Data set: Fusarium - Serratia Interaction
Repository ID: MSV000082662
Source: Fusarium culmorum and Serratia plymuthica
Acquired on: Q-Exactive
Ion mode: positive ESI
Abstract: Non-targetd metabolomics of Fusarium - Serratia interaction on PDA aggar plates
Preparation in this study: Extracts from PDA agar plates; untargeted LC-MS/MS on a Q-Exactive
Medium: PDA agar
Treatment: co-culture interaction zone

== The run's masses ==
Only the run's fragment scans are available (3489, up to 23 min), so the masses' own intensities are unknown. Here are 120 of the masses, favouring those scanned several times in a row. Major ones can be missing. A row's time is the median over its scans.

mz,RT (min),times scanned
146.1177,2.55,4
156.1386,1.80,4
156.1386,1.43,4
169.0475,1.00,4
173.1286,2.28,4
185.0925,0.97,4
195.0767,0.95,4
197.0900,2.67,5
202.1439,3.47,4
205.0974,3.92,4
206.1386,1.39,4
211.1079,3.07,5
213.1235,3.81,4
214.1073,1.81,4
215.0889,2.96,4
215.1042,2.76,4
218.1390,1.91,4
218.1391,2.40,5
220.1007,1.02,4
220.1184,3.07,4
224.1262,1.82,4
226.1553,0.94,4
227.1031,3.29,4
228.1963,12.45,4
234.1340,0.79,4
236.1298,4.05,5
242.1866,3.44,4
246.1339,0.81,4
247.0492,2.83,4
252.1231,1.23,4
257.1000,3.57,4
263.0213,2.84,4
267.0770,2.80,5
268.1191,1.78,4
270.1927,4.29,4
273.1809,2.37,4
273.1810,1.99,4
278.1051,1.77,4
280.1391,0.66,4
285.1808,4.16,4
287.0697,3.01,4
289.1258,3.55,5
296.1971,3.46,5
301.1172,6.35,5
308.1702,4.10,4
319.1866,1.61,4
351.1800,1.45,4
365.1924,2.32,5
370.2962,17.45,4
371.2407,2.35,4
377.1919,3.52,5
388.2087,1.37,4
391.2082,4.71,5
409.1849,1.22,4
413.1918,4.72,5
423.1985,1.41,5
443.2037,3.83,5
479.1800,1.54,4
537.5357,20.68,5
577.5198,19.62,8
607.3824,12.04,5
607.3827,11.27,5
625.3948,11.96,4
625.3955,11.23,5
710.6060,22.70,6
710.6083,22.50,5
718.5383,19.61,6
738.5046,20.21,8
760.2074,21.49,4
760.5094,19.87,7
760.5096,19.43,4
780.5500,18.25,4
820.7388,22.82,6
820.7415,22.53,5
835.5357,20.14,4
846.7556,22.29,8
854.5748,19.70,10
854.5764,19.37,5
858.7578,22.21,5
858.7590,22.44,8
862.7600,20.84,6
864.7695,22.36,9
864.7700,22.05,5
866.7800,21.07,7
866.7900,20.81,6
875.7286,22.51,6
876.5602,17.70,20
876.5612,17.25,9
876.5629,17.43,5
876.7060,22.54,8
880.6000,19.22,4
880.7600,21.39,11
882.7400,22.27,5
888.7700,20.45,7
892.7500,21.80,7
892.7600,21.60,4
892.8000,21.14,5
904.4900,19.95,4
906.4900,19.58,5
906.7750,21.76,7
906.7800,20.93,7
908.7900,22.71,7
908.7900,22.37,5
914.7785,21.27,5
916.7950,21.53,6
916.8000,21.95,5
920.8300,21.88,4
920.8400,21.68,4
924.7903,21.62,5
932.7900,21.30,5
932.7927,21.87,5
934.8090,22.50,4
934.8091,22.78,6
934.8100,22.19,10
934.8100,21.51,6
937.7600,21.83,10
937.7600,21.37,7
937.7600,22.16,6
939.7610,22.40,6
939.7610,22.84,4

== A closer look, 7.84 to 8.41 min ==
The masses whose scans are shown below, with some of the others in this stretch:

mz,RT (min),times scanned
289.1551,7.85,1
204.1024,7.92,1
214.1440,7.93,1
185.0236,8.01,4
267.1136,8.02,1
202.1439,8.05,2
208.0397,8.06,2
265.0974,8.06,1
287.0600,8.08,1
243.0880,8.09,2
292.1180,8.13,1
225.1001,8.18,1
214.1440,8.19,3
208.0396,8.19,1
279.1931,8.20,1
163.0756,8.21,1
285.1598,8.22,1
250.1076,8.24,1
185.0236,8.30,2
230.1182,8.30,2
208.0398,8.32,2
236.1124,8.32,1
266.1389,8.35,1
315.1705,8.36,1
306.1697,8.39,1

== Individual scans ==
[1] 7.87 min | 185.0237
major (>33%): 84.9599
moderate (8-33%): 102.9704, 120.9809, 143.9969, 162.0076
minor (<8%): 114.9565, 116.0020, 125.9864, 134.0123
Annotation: Reads as calcium adduct ion (CaC5H9N2O3+). Estimated probability 0.93.

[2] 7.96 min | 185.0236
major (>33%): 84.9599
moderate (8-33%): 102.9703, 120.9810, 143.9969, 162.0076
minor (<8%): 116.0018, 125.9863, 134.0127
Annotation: Reads as calcium adduct ion (CaC5H9N2O3+). Estimated probability 0.93.

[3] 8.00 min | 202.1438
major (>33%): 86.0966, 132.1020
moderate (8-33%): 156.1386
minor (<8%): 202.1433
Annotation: Assigned ions: 132.1020 C6H14NO2+, 86.0966 C5H12N+. Likely formula C10H19NO3 ([M+H]+, ion C10H20NO3+). Estimated probability 0.99.

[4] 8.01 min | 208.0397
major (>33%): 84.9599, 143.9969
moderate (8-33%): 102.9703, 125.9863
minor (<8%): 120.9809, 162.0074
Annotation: Reads as calcium adduct ion (CaC7H10N3O2+). Estimated probability 0.80.

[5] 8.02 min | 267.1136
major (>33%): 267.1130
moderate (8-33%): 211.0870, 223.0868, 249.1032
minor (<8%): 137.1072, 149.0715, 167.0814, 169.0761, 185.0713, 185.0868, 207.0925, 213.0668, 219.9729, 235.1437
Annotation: Peaks explained: 249.1032 C16H13N2O+, 223.0868 C14H11N2O+, 211.0870 C13H11N2O+, 185.0713 C11H9N2O+, 167.0814 C8H11N2O2+, 149.0715 C8H9N2O+. Likely formula C16H14N2O2 ([M+H]+, ion C16H15N2O2+). Estimated probability 0.95.
Possible structures for C16H14N2O2 [M+H]+ (probability): 11% O=CCCCC(=O)c1nccc2c1[nH]c1ccccc12 (in silico); 5% CC(=O)CCC(=O)c1nccc2c1[nH]c1ccccc12 (in silico); 84% something else

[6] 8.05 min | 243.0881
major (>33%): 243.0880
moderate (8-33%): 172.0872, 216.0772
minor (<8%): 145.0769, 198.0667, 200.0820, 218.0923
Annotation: Fragment formulas: 216.0772 C11H10N3O2+, 200.0820 C11H10N3O+, 198.0667 C11H8N3O+, 172.0872 C10H10N3+. lumichrome, Cc1cc2nc3[nH]c(=O)[nH]c(=O)c3nc2cc1C; C12H10N4O2, [M+H]+. No standard was run. Estimated probability 0.95.
Possible structures for C12H10N4O2 [M+H]+ (probability): 95% lumichrome, Cc1cc2nc3[nH]c(=O)[nH]c(=O)c3nc2cc1C; 5% something else

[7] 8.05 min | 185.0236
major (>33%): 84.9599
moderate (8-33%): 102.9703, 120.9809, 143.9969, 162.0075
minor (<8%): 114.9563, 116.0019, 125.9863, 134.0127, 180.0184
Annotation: Reads as calcium adduct ion (CaC5H9N2O3+). Estimated probability 0.93.

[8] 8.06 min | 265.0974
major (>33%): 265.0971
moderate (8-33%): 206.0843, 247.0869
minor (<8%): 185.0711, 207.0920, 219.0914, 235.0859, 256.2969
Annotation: Peaks explained: 247.0869 C16H11N2O+, 219.0914 C15H11N2+. [M+H]+ of C16H12N2O2, probably Perlolyrine, OCc1ccc(-c2nccc3c2[nH]c2ccccc23)o1. Estimated probability 0.73.
Possible structures for C16H12N2O2 [M+H]+ (probability): 73% Perlolyrine, OCc1ccc(-c2nccc3c2[nH]c2ccccc23)o1; 27% something else

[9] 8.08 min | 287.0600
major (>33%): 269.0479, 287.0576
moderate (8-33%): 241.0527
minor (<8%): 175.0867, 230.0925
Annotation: Ion formula probably C15H12ClN2O2+. Estimated probability 0.79.

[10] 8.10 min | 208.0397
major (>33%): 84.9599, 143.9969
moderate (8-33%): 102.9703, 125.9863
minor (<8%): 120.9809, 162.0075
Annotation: Reads as calcium adduct ion (CaC7H10N3O2+). Estimated probability 0.80.

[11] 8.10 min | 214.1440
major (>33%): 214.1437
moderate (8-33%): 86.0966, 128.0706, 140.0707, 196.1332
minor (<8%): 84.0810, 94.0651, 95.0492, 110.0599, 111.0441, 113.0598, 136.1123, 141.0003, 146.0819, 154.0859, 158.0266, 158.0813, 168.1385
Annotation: Assigned ions: 196.1332 C11H18NO2+, 140.0707 C7H10NO2+, 86.0966 C5H12N+. Likely formula C11H19NO3 ([M+H]+, ion C11H20NO3+). Estimated probability 0.74.

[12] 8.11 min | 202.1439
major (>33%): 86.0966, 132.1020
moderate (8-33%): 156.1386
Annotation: Fragment formulas: 156.1386 C9H18NO+, 132.1020 C6H14NO2+, 86.0966 C5H12N+. Likely formula C10H19NO3 ([M+H]+, ion C10H20NO3+). Estimated probability 1.00.

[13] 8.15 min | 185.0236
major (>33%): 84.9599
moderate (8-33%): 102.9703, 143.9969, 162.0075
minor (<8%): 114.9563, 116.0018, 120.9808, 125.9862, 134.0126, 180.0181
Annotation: Reads as calcium adduct ion (CaC5H9N2O3+). Estimated probability 0.93.

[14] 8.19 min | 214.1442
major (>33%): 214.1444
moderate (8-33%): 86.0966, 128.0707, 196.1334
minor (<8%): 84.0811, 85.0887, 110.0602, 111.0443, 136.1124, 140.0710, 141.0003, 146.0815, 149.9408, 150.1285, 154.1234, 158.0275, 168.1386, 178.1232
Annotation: Assigned ions: 196.1334 C11H18NO2+, 128.0707 C6H10NO2+, 86.0966 C5H12N+. Likely formula C11H19NO3 ([M+H]+, ion C11H20NO3+). Estimated probability 0.74.

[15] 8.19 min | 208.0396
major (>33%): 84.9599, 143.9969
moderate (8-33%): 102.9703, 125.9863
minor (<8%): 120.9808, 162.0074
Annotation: Reads as calcium adduct ion (CaC7H10N3O2+). Estimated probability 0.80.

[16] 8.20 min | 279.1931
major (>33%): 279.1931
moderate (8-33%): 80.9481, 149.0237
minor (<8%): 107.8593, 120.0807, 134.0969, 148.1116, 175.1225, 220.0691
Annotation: Not annotated.

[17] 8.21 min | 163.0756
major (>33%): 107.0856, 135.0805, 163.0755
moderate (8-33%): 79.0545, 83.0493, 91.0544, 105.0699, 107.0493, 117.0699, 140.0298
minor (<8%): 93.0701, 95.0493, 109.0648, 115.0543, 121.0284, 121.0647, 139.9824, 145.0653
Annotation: Fragment formulas: 135.0805 C9H11O+, 117.0699 C9H9+, 107.0856 C8H11+, 105.0699 C8H9+, 91.0544 C7H7+, 79.0545 C6H7+. The ion is C10H11O2+. Estimated probability 1.00.

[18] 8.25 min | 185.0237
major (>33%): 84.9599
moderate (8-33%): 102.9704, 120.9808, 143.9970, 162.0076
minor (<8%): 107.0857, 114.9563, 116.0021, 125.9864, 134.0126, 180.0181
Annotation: Reads as calcium adduct ion (CaC5H9N2O3+). Estimated probability 0.93.

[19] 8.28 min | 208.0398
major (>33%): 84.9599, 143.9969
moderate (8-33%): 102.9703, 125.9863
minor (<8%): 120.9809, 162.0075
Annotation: Reads as calcium adduct ion (CaC7H10N3O2+). Estimated probability 0.80.

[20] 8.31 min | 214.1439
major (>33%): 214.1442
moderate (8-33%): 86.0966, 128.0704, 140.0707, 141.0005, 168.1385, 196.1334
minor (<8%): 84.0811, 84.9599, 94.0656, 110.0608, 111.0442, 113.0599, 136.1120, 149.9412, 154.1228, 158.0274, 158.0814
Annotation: Peaks explained: 196.1334 C11H18NO2+, 168.1385 C10H18NO+, 140.0707 C7H10NO2+, 86.0966 C5H12N+. The ion is C11H20NO3+. Estimated probability 0.99.

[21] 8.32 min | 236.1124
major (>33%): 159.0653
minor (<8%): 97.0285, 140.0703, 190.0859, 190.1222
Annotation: Tentatively triacetin, CC(=O)OCC(COC(C)=O)OC(C)=O or a related isomer (C9H14O6, [M+NH4]+). Estimated probability 0.52.
Possible structures for C9H14O6 [M+NH4]+ (probability): 48% triacetin, CC(=O)OCC(COC(C)=O)OC(C)=O; 52% something else

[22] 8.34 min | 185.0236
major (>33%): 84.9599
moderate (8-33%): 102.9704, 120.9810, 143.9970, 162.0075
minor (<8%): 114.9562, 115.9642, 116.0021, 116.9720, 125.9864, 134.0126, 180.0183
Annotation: Reads as calcium adduct ion (CaC5H9N2O3+). Estimated probability 0.93.

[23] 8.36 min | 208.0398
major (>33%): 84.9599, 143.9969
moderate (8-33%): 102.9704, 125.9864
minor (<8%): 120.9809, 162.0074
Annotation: Reads as calcium adduct ion (CaC7H10N3O2+). Estimated probability 0.80.

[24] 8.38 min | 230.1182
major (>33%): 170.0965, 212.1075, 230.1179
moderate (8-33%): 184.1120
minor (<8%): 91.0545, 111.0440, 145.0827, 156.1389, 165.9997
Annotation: Fragments: 212.1075 C14H14NO+, 170.0965 C12H12N+. The ion is C14H16NO2+. Estimated probability 1.00.

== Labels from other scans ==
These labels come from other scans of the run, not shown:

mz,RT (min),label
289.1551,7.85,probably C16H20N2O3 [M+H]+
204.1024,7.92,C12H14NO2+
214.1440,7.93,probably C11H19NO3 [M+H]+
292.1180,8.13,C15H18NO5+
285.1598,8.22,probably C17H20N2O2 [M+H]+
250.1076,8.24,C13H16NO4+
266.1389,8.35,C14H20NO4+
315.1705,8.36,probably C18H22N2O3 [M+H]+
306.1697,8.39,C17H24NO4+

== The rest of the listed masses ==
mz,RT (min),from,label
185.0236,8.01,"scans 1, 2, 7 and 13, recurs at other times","probably a calcium adduct ion (perhaps background, or a peak's tail)"
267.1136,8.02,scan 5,probably C16H14N2O2 [M+H]+
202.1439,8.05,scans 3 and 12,probably C10H19NO3 [M+H]+
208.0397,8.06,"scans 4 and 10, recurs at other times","probably a calcium adduct ion (perhaps background, or a peak's tail)"
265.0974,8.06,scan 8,"likely Perlolyrine, C16H12N2O2 [M+H]+"
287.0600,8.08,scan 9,tentatively C15H12ClN2O2+
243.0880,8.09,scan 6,"lumichrome, C12H10N4O2 [M+H]+"
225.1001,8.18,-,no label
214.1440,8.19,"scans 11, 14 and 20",probably C11H19NO3 [M+H]+
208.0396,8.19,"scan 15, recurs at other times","probably a calcium adduct ion (perhaps background, or a peak's tail)"
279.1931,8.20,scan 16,no label
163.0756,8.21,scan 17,C10H11O2+
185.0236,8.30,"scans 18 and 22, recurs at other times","probably a calcium adduct ion (perhaps background, or a peak's tail)"
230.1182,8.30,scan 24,C14H16NO2+
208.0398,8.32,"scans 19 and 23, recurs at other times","probably a calcium adduct ion (perhaps background, or a peak's tail)"
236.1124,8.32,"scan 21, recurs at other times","tentatively triacetin or an isomer, C9H14O6 [M+NH4]+ (perhaps background, or a peak's tail)"